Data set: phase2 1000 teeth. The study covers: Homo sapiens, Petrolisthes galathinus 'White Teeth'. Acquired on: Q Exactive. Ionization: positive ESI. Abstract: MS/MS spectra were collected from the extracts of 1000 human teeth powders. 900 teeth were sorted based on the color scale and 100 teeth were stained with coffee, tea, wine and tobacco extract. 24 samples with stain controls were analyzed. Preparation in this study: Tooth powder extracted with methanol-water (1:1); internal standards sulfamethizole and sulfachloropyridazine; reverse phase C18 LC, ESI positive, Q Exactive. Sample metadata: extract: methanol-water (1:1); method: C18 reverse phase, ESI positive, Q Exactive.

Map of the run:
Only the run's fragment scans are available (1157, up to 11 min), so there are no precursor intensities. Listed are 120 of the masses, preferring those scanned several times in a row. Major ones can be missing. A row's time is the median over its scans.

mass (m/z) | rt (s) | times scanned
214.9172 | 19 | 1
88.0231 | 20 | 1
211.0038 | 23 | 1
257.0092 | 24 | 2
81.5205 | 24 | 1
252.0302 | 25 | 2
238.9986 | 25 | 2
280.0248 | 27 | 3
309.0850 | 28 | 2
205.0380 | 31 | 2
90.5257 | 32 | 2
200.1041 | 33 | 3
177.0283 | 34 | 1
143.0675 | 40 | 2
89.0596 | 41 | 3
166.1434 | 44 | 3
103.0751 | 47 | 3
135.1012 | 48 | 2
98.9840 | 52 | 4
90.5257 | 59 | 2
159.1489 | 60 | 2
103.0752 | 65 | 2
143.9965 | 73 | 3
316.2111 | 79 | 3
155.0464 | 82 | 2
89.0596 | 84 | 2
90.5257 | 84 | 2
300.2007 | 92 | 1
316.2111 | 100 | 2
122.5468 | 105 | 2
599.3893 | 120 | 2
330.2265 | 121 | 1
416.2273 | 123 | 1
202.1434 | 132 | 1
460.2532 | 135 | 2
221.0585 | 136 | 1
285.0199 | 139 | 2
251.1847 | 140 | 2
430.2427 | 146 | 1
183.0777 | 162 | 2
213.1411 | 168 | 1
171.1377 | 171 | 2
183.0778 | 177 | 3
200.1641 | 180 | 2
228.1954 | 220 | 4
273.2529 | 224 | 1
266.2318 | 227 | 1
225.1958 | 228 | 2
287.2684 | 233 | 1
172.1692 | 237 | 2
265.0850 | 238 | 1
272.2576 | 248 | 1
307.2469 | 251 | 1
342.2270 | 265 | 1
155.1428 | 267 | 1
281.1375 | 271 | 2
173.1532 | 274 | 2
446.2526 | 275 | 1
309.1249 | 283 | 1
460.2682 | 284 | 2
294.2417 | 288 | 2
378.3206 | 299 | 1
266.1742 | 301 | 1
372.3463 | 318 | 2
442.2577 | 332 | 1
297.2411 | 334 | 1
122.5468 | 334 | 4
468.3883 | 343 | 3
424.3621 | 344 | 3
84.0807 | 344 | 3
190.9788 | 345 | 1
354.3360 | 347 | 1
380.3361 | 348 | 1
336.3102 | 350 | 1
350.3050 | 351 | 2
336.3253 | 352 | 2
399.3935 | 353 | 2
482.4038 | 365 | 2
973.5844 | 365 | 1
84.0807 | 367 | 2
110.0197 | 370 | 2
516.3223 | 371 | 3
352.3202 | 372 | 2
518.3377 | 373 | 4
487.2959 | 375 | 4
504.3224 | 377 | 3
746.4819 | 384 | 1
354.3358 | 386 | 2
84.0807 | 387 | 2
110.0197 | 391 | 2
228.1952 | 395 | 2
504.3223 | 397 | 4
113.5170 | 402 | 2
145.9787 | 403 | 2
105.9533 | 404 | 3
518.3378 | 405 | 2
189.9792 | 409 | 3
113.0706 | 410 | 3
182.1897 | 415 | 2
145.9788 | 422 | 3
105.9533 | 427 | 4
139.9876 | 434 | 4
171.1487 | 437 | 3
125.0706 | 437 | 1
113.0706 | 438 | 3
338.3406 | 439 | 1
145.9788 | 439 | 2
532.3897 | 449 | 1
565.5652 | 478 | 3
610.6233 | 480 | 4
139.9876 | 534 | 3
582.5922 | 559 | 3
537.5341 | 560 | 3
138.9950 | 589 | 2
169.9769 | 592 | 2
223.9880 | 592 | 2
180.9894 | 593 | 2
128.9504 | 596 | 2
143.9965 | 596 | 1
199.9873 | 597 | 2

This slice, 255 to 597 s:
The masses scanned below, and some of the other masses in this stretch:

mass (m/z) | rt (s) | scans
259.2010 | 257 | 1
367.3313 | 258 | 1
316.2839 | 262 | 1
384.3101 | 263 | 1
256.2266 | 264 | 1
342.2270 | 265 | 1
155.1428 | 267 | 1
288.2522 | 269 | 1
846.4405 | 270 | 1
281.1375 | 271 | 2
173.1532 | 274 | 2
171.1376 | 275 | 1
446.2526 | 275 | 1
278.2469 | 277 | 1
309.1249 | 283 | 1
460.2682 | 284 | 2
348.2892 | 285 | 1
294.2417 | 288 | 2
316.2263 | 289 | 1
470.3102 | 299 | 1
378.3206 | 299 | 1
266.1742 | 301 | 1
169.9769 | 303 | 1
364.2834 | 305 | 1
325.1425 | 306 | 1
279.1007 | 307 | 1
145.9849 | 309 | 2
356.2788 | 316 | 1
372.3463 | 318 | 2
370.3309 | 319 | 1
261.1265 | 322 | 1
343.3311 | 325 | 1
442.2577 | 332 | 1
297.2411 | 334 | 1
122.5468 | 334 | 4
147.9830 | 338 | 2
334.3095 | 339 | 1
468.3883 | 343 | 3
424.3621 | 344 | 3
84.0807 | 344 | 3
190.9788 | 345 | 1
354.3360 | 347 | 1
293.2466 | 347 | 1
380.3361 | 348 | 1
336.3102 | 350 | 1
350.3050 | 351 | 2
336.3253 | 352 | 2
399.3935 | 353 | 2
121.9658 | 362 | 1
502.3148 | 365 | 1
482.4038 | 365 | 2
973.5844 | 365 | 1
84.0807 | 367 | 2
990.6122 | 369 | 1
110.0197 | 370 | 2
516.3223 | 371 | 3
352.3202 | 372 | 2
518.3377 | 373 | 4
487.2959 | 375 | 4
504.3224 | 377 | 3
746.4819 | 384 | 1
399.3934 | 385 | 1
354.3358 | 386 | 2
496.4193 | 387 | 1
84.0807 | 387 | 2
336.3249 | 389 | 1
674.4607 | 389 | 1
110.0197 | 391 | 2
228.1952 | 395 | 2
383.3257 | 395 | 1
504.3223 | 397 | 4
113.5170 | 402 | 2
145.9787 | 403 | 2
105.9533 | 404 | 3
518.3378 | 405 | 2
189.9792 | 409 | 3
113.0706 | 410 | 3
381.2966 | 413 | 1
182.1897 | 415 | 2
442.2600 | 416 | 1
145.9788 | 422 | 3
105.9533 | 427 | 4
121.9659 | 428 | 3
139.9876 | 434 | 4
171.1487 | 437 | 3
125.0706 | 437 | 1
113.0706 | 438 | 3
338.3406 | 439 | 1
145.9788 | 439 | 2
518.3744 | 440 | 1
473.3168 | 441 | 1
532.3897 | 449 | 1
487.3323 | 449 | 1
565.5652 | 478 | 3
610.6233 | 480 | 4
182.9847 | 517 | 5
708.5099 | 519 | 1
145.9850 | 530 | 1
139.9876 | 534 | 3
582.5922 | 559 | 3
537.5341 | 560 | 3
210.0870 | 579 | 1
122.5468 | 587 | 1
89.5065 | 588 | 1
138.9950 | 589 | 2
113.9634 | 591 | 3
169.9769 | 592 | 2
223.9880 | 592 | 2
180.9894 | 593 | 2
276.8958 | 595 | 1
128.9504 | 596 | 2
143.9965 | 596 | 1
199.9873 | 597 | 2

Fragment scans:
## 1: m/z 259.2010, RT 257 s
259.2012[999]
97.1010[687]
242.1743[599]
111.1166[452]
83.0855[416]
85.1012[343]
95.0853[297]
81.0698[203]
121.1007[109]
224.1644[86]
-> The ion is C13H27N2O3+. Confidence 0.94.
Annotated peaks:
  81.0698: C6H9+ loss of C7H18N2O3
  83.0855: C6H11+ loss of C7H16N2O3
  85.1012: C6H13+ loss of C7H14N2O3
  95.0853: C7H11+ loss of C6H16N2O3
  97.1010: C7H13+ loss of C6H14N2O3
  111.1166: C8H15+ loss of C5H12N2O3
  121.1007: C9H13+
  224.1644: C13H22NO2+ loss of H2O + NH3
  242.1743: C13H24NO3+ loss of NH3
  259.2012: C13H27N2O3+ precursor

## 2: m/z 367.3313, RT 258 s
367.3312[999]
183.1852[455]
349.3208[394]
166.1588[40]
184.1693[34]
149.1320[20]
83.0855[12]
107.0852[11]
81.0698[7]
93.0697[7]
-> [M+H]+ of C22H42N2O2, probably 1,13-diazacyclotetracosane-2,14-dione, O=C1CCCCCCCCCCNC(=O)CCCCCCCCCCN1. Confidence 0.77. Class: Lactams.
Chance of each structure for C22H42N2O2 [M+H]+:
  1,13-diazacyclotetracosane-2,14-dione, O=C1CCCCCCCCCCNC(=O)CCCCCCCCCCN1, p=0.77
  none of these, p=0.23
Annotated peaks:
  149.1320: C11H17+
  166.1588: C11H20N+
  183.1852: C11H23N2+ loss of C11H20O2
  184.1693: C11H22NO+ loss of C11H21NO
  349.3208: C22H41N2O+ loss of H2O
  367.3312: C22H43N2O2+ precursor

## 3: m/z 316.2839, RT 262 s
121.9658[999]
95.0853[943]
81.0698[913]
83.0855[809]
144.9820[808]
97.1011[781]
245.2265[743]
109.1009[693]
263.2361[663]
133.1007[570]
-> The ion is C18H38NO3+. Confidence 1.00.
Annotated peaks:
  81.0698: C6H9+
  83.0855: C6H11+
  95.0853: C7H11+
  97.1011: C7H13+
  109.1009: C8H13+
  133.1007: C10H13+
  245.2265: C18H29+
  263.2361: C18H31O+ loss of 2 H2O + NH3

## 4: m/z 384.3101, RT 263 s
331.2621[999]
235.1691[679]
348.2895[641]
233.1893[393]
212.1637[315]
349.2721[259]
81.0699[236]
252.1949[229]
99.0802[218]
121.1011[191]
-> The ion is C22H42NO4+. Confidence 0.98.
Annotated peaks:
  81.0699: C6H9+
  99.0802: C6H11O+
  121.1011: C9H13+
  212.1637: C12H22NO2+ loss of C10H20O2
  252.1949: C15H26NO2+ loss of C7H16O2
  331.2621: C22H35O2+ loss of 2 H2O + NH3
  348.2895: C22H38NO2+ loss of 2 H2O
  349.2721: C22H37O3+ loss of H2O + NH3

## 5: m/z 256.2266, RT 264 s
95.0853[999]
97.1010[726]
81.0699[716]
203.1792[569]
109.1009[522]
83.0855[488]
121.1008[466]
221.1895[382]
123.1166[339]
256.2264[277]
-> The ion is C15H30NO2+. Confidence 0.99.
Annotated peaks:
  81.0699: C6H9+ loss of C9H21NO2
  83.0855: C6H11+ loss of C9H19NO2
  95.0853: C7H11+ loss of C8H19NO2
  97.1010: C7H13+ loss of C8H17NO2
  109.1009: C8H13+ loss of C7H17NO2
  121.1008: C9H13+
  123.1166: C9H15+ loss of C6H15NO2
  203.1792: C15H23+ loss of 2 H2O + NH3
  221.1895: C15H25O+ loss of H2O + NH3
  256.2264: C15H30NO2+ precursor

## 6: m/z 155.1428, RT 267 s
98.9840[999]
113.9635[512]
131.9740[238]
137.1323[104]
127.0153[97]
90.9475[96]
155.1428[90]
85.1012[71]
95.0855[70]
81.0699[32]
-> Likely formula C10H18O ([M+H]+, ion C10H19O+). Some main peaks are unassigned, so the spectrum may be mixed.

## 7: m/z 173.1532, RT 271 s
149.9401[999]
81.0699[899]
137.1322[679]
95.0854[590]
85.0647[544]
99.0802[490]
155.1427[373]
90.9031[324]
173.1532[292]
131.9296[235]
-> Neutral losses: H2O to 155.1427, 2 H2O to 137.1322. By mass alone: 155.1427 C10H19O+, 99.0802 C6H11O+, 85.0647 C5H9O+. No confident formula. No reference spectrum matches.

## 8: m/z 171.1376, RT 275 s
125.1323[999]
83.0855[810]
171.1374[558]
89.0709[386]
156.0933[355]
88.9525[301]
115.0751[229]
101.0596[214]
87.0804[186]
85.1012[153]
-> Likely formula C10H18O2 ([M+H]+, ion C10H19O2+). Confidence 0.97.
Annotated peaks:
  83.0855: C6H11+ loss of C4H8O2
  85.1012: C6H13+ loss of C4H6O2
  87.0804: C5H11O+ loss of C5H8O
  101.0596: C5H9O2+ loss of C5H10
  115.0751: C6H11O2+ loss of C4H8
  125.1323: C9H17+ loss of CH2O2
  171.1374: C10H19O2+ precursor

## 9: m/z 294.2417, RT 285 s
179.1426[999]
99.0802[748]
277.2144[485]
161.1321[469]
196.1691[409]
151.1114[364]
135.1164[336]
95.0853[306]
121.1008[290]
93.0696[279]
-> The ion is C18H32NO2+. Confidence 0.99.
Annotated peaks:
  93.0696: C7H9+
  95.0853: C7H11+ loss of C11H21NO2
  99.0802: C6H11O+ loss of C12H21NO
  121.1008: C9H13+ loss of C9H19NO2
  135.1164: C10H15+ loss of C8H17NO2
  151.1114: C10H15O+ loss of C8H17NO
  161.1321: C12H17+ loss of C6H15NO2
  179.1426: C12H19O+ loss of C6H13NO
  196.1691: C12H22NO+ loss of C6H10O
  277.2144: C18H29O2+ loss of NH3

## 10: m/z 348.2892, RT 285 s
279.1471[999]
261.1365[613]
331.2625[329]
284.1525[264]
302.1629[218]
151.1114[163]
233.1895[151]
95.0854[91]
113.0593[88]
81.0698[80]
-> Neutral losses: NH3 to 331.2625. By mass alone: 151.1114 C10H15O+, 95.0854 C7H11+, 81.0698 C6H9+. No confident formula. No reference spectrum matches.

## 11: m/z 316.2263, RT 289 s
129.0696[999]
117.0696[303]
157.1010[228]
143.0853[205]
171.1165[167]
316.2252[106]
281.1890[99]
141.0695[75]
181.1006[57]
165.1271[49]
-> The ion is C20H30NO2+. Confidence 1.00.
Annotated peaks:
  117.0696: C9H9+ loss of C11H21NO2
  129.0696: C10H9+ loss of C10H21NO2
  141.0695: C11H9+ loss of C9H21NO2
  143.0853: C11H11+ loss of C9H19NO2
  157.1010: C12H13+ loss of C8H17NO2
  165.1271: C11H17O+ loss of C9H13NO
  171.1165: C13H15+ loss of C7H15NO2
  281.1890: C20H25O+ loss of H2O + NH3
  316.2252: C20H30NO2+ precursor

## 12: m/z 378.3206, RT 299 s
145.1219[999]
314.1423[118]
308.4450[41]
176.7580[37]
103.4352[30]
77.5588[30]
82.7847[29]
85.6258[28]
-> Tentative composition C20H44NO5+. Confidence 0.83.
Annotated peaks:
  145.1219: C8H17O2+

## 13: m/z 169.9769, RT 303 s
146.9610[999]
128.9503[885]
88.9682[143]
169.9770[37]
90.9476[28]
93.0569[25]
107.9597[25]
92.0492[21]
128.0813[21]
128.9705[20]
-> Likely inorganic or metal-containing ion. Confidence 0.80.

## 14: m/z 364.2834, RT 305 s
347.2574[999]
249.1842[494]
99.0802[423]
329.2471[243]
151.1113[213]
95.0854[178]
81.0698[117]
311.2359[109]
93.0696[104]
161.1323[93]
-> The ion is C22H38NO3+. Confidence 0.99.
Annotated peaks:
  81.0698: C6H9+
  93.0696: C7H9+
  95.0854: C7H11+
  99.0802: C6H11O+
  151.1113: C10H15O+
  161.1323: C12H17+
  249.1842: C16H25O2+ loss of C6H13NO
  311.2359: C22H31O+ loss of 2 H2O + NH3
  329.2471: C22H33O2+ loss of H2O + NH3
  347.2574: C22H35O3+ loss of NH3

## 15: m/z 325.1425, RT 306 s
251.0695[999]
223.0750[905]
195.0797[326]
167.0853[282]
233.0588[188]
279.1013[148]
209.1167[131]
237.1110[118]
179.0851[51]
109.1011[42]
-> The ion is C20H21O4+. Confidence 1.00.
Annotated peaks:
  109.1011: C8H13+
  167.0853: C13H11+ loss of C7H10O4
  179.0851: C14H11+ loss of C6H10O4
  195.0797: C14H11O+ loss of C6H10O3
  209.1167: C12H17O3+ loss of C8H4O
  223.0750: C15H11O2+ loss of C5H10O2
  237.1110: C13H17O4+ loss of C7H4
  251.0695: C16H11O3+ loss of C4H10O
  279.1013: C18H15O3+ loss of C2H6O

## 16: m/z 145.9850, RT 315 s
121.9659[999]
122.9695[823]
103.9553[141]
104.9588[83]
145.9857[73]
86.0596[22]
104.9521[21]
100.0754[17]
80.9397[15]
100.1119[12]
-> Likely inorganic or metal-containing ion. Confidence 0.80.

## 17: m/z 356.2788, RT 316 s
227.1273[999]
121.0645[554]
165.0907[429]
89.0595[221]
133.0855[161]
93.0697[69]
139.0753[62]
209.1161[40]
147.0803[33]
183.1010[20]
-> The ion is C20H38NO4+. Confidence 1.00. Class: Benzene and substituted derivatives.
Annotated peaks:
  93.0697: C7H9+
  121.0645: C8H9O+
  139.0753: C8H11O2+
  165.0907: C10H13O2+
  227.1273: C12H19O4+ loss of C8H19N

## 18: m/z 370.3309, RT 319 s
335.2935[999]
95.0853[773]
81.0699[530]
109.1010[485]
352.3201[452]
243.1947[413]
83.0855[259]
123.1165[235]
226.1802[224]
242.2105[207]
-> Likely formula C22H43NO3 ([M+H]+, ion C22H44NO3+). Confidence 0.78.
Annotated peaks:
  81.0699: C6H9+
  83.0855: C6H11+
  95.0853: C7H11+
  109.1010: C8H13+
  123.1165: C9H15+
  226.1802: C13H24NO2+ loss of C9H20O
  242.2105: C14H28NO2+ loss of C8H16O
  243.1947: C14H27O3+ loss of C8H17N
  335.2935: C22H39O2+ loss of H2O + NH3
  352.3201: C22H42NO2+ loss of H2O

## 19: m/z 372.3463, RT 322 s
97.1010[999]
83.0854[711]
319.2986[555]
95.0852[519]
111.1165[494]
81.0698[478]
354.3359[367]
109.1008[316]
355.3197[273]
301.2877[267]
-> The ion is C22H46NO3+. Confidence 1.00.
Annotated peaks:
  81.0698: C6H9+
  83.0854: C6H11+
  95.0852: C7H11+
  97.1010: C7H13+
  109.1008: C8H13+
  111.1165: C8H15+
  301.2877: C22H37+
  319.2986: C22H39O+ loss of 2 H2O + NH3
  354.3359: C22H44NO2+ loss of H2O
  355.3197: C22H43O3+ loss of NH3

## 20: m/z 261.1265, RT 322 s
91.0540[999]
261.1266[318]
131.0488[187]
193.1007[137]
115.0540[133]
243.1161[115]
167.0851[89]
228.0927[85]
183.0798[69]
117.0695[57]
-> The ion is C19H17O+. Confidence 1.00.
Annotated peaks:
  91.0540: C7H7+ loss of C12H10O
  115.0540: C9H7+ loss of C10H10O
  117.0695: C9H9+ loss of C10H8O
  131.0488: C9H7O+ loss of C10H10
  167.0851: C13H11+ loss of C6H6O
  183.0798: C13H11O+ loss of C6H6
  193.1007: C15H13+ loss of C4H4O
  243.1161: C19H15+ loss of H2O
  261.1266: C19H17O+ precursor

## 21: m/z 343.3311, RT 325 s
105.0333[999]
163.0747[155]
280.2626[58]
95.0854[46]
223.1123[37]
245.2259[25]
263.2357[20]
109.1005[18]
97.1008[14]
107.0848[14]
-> Ranked ion formulas (unconfirmed): C20H43N2O2+, score 0.86. If right, neutral C20H42N2O2, [M+H]+. Assuming C20H43N2O2+: assigned ions: 280.2626 C18H34NO+, 95.0854 C7H11+. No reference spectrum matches.

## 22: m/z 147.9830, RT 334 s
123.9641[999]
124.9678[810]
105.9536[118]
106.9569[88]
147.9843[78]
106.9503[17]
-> Likely inorganic or metal-containing ion. Confidence 0.80.

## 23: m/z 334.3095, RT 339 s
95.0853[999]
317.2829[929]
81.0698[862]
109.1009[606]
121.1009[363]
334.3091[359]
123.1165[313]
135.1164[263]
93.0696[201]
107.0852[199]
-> The ion is C22H40NO+. Confidence 1.00.
Annotated peaks:
  81.0698: C6H9+
  93.0696: C7H9+
  95.0853: C7H11+
  107.0852: C8H11+
  109.1009: C8H13+
  121.1009: C9H13+
  123.1165: C9H15+
  135.1164: C10H15+ loss of C12H25NO
  317.2829: C22H37O+ loss of NH3
  334.3091: C22H40NO+ precursor

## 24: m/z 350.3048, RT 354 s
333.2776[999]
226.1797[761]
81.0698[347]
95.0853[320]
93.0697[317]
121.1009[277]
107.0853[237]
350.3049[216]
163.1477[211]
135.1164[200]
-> The ion is C22H40NO2+. Confidence 0.99.
Annotated peaks:
  81.0698: C6H9+
  93.0697: C7H9+
  95.0853: C7H11+
  107.0853: C8H11+
  121.1009: C9H13+
  135.1164: C10H15+
  163.1477: C12H19+ loss of C10H21NO2
  226.1797: C13H24NO2+ loss of C9H16
  333.2776: C22H37O2+ loss of NH3
  350.3049: C22H40NO2+ precursor

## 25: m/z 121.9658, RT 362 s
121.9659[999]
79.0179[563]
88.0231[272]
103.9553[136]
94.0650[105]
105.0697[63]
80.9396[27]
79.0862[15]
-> Neutral losses: H2O to 103.9553. No confident formula. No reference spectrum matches.

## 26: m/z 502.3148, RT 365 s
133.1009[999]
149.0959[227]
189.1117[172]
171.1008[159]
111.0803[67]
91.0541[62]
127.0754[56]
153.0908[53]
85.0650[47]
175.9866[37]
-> C29H40O6, [M+NH4]+: CCCc1ccc(C2OC(C(O)CO)C3OC(c4ccc(CCC)cc4)OC(CCC)C3O2)cc1 or an isomer (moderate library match).
Annotated peaks:
  85.0650: C5H9O+
  91.0541: C7H7+
  133.1009: C10H13+
  149.0959: C10H13O+
  153.0908: C9H13O2+
  171.1008: C9H15O3+
  189.1117: C9H17O4+

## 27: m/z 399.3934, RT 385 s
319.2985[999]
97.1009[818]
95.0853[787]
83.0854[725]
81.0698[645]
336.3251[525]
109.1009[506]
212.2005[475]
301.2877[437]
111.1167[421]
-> By mass alone: 111.1167 C8H15+, 109.1009 C8H13+, 97.1009 C7H13+, 95.0853 C7H11+, 83.0854 C6H11+, 81.0698 C6H9+. Ranked ion formulas (unconfirmed): C24H51N2O2+, score 0.34. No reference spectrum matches.

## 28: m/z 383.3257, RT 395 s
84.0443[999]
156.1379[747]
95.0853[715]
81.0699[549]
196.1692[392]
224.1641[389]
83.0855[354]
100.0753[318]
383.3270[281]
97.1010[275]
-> Ranked ion formulas (unconfirmed): C22H43N2O3+, score 0.80. If right, neutral C22H42N2O3, [M+H]+. Assuming C22H43N2O3+: assigned product ions: 224.1641 C13H22NO2+, 196.1692 C12H22NO+, 156.1379 C9H18NO+, 100.0753 C5H10NO+, 97.1010 C7H13+, 95.0853 C7H11+, 84.0443 C4H6NO+, 83.0855 C6H11+, 81.0699 C6H9+. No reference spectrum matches.

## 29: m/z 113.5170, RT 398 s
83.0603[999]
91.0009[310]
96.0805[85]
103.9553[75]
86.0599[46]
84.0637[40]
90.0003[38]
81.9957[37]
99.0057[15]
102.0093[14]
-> No confident formula. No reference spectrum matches.

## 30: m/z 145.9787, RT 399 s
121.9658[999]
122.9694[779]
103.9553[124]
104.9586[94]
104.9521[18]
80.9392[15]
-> Likely inorganic or metal-containing ion. Confidence 0.80.

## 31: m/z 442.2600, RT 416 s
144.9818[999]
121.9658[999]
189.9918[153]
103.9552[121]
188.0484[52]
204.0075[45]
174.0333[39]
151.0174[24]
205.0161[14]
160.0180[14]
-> Ranked ion formulas (unconfirmed): C23H40NO5S+, score 0.62. If right, neutral C23H39NO5S, [M+H]+. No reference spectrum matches.

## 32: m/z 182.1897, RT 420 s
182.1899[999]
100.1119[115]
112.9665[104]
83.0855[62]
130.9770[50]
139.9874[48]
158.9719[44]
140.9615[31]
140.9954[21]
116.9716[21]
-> The ion is C12H24N+.

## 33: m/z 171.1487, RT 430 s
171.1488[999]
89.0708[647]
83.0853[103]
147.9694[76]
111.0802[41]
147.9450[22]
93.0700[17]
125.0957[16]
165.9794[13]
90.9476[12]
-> Likely formula C9H18N2O ([M+H]+, ion C9H19N2O+). Confidence 0.92.
Annotated peaks:
  83.0853: C6H11+ loss of C3H8N2O
  89.0708: C3H9N2O+ loss of C6H10
  111.0802: C7H11O+ loss of C2H8N2
  171.1488: C9H19N2O+ precursor

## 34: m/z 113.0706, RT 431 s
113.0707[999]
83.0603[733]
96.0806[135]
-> The ion is C5H9N2O+. Confidence 1.00. Class: Azoles.
Annotated peaks:
  83.0603: C4H7N2+ loss of CH2O
  113.0707: C5H9N2O+ precursor

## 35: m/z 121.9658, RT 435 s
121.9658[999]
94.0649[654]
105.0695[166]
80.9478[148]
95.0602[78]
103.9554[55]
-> No confident formula. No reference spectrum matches.

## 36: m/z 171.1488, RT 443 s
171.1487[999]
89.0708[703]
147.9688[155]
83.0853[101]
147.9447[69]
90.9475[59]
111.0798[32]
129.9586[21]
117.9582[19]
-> Likely formula C9H18N2O ([M+H]+, ion C9H19N2O+). Confidence 0.92.
Annotated peaks:
  83.0853: C6H11+ loss of C3H8N2O
  89.0708: C3H9N2O+ loss of C6H10
  111.0798: C7H11O+ loss of C2H8N2
  171.1487: C9H19N2O+ precursor

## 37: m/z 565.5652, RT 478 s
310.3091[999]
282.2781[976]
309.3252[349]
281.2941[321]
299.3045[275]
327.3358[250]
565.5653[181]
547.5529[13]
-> The ion is C36H73N2O2+. Confidence 1.00. Class: Fatty Acyls.
Annotated peaks:
  281.2941: C18H37N2+
  282.2781: C18H36NO+
  299.3045: C18H39N2O+
  309.3252: C20H41N2+
  310.3091: C20H40NO+
  327.3358: C20H43N2O+
  565.5653: C36H73N2O2+ precursor

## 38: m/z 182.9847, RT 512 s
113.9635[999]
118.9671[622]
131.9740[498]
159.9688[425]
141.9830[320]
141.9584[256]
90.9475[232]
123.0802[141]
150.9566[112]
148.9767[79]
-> Likely inorganic or metal-containing ion. Confidence 0.80.

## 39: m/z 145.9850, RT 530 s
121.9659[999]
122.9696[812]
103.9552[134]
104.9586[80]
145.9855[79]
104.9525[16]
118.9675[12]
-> Likely inorganic or metal-containing ion. Confidence 0.80.

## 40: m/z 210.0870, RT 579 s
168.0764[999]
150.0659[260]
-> Likely formula C9H11N3O3 ([M+H]+, ion C9H12N3O3+). Confidence 0.89.
Annotated peaks:
  150.0659: C7H8N3O+ loss of C2H4O2
  168.0764: C7H10N3O2+ loss of C2H2O

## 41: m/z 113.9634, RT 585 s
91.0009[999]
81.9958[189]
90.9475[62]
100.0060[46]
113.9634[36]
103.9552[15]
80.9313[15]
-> Likely inorganic or metal-containing ion. This scan alone may not settle the call. Confidence 0.78.

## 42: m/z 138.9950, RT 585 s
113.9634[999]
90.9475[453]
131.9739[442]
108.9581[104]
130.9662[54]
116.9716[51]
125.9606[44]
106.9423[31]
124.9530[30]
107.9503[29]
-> Likely inorganic or metal-containing ion. Confidence 0.80.

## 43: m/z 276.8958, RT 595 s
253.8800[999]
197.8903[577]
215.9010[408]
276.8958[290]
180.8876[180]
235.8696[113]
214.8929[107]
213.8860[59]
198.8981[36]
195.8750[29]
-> Likely inorganic or metal-containing ion. Confidence 0.80.

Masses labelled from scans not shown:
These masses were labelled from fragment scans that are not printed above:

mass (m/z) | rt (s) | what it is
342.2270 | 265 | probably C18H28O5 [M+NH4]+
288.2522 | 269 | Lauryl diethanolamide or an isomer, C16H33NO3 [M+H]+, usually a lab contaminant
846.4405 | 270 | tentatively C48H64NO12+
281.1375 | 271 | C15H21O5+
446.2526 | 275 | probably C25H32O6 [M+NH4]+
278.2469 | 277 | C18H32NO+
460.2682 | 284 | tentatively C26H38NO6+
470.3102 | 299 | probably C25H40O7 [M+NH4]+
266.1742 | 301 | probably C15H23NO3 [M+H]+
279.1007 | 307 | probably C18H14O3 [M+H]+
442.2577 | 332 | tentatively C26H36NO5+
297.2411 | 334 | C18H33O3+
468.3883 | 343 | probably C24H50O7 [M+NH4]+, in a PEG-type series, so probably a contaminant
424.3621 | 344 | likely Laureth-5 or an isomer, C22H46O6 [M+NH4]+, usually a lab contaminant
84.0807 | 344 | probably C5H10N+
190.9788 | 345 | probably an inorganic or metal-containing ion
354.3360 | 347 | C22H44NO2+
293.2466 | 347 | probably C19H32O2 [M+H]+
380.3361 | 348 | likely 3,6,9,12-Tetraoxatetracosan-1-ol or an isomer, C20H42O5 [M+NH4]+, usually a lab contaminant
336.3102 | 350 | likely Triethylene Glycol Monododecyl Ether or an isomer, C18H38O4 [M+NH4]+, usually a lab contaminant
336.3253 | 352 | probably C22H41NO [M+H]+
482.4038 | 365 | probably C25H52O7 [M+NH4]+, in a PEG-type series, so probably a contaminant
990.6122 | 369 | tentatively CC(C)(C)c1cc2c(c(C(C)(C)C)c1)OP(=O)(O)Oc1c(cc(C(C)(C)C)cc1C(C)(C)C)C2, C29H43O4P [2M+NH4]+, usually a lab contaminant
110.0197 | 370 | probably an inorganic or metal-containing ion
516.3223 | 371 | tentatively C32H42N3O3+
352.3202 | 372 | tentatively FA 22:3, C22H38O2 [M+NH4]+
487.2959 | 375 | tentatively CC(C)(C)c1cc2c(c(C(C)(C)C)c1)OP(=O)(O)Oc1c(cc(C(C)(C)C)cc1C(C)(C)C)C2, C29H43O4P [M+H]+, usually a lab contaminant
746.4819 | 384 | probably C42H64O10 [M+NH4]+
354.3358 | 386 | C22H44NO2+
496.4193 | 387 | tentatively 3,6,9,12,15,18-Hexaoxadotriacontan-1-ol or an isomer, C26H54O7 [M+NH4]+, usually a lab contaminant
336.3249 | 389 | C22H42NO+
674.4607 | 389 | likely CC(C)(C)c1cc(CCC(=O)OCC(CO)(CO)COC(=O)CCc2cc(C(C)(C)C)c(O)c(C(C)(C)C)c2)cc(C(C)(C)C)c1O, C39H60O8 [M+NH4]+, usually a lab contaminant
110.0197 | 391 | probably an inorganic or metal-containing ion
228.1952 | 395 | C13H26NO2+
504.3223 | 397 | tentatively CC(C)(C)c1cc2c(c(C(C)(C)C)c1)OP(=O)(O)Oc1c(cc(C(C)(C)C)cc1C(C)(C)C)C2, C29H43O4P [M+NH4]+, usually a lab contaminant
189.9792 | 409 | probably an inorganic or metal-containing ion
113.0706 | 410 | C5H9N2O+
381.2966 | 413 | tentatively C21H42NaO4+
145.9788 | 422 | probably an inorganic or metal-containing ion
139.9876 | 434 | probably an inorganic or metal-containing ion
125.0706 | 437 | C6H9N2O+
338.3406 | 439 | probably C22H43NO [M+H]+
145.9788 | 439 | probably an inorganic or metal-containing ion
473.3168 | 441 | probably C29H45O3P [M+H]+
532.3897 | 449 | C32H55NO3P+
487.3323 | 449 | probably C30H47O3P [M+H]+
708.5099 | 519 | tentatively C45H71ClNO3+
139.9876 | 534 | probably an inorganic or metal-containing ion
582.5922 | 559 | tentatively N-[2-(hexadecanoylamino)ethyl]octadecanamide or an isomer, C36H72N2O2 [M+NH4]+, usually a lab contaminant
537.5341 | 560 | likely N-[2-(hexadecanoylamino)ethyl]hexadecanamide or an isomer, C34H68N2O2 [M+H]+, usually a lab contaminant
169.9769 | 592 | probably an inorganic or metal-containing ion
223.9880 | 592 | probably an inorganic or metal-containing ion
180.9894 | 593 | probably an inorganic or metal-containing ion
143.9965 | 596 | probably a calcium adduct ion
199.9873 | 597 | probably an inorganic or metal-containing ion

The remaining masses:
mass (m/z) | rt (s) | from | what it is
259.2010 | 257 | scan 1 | C13H27N2O3+
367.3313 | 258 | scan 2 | likely 1,13-diazacyclotetracosane-2,14-dione, C22H42N2O2 [M+H]+, usually a lab contaminant
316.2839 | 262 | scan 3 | C18H38NO3+
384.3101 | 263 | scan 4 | C22H42NO4+
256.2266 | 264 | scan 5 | C15H30NO2+
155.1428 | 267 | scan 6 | probably C10H18O [M+H]+ (the spectrum may be mixed)
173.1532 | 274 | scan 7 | no label
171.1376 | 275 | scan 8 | probably C10H18O2 [M+H]+
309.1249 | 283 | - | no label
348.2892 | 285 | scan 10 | no label
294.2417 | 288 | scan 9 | C18H32NO2+
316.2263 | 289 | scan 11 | C20H30NO2+
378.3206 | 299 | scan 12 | tentatively C20H44NO5+
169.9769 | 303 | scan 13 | probably an inorganic or metal-containing ion
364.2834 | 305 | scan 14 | C22H38NO3+
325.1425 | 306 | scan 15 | C20H21O4+
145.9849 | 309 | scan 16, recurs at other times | probably an inorganic or metal-containing ion (perhaps background, or a peak's tail)
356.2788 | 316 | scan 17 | C20H38NO4+
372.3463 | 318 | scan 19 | C22H46NO3+
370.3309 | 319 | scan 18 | probably C22H43NO3 [M+H]+
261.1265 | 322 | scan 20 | C19H17O+
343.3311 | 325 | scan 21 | no label
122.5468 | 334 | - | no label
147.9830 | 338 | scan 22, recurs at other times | probably an inorganic or metal-containing ion (perhaps background, or a peak's tail)
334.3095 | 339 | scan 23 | C22H40NO+
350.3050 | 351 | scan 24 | C22H40NO2+
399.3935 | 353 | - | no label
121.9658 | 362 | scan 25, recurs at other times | no label (perhaps background, or a peak's tail)
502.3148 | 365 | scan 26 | tentatively CCCc1ccc(C2OC(C(O)CO)C3OC(c4ccc(CCC)cc4)OC(CCC)C3O2)cc1 or an isomer, C29H40O6 [M+NH4]+
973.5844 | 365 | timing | probably [2M+H]+ of the molecule that gives 990.6122 (C29H43O4P), usually a lab contaminant
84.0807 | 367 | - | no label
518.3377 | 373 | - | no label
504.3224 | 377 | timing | probably [M+NH4]+ of the molecule that gives 487.2959 (C29H43O4P), usually a lab contaminant
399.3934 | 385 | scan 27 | no label
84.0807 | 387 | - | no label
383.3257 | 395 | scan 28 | no label
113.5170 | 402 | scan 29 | no label
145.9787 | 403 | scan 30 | probably an inorganic or metal-containing ion
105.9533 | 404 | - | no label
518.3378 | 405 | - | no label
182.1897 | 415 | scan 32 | probably C12H24N+
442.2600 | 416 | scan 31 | no label
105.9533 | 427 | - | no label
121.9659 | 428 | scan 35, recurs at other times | no label (perhaps background, or a peak's tail)
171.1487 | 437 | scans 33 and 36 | probably C9H18N2O [M+H]+
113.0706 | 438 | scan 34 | C5H9N2O+
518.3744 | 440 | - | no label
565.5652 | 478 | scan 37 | C36H73N2O2+
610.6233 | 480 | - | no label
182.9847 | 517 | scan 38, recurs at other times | probably an inorganic or metal-containing ion (perhaps background, or a peak's tail)
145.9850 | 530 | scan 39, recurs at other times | probably an inorganic or metal-containing ion (perhaps background, or a peak's tail)
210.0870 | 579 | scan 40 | probably C9H11N3O3 [M+H]+
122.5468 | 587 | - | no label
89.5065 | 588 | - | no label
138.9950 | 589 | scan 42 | probably an inorganic or metal-containing ion
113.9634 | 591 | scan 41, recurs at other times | probably an inorganic or metal-containing ion (perhaps background, or a peak's tail)
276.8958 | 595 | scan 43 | probably an inorganic or metal-containing ion
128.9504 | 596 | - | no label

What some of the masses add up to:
- At 369 s, 2 masses probably come from one molecule, tentatively CC(C)(C)c1cc2c(c(C(C)(C)C)c1)OP(=O)(O)Oc1c(cc(C(C)(C)C)cc1C(C)(C)C)C2 (C29H43O4P), usually a lab contaminant: 990.6122 [2M+NH4]+ and 973.5844 [2M+H]+.
- At 375 s, 2 masses probably come from one molecule, tentatively CC(C)(C)c1cc2c(c(C(C)(C)C)c1)OP(=O)(O)Oc1c(cc(C(C)(C)C)cc1C(C)(C)C)C2 (C29H43O4P), usually a lab contaminant: 487.2959 [M+H]+ and 504.3224 [M+NH4]+.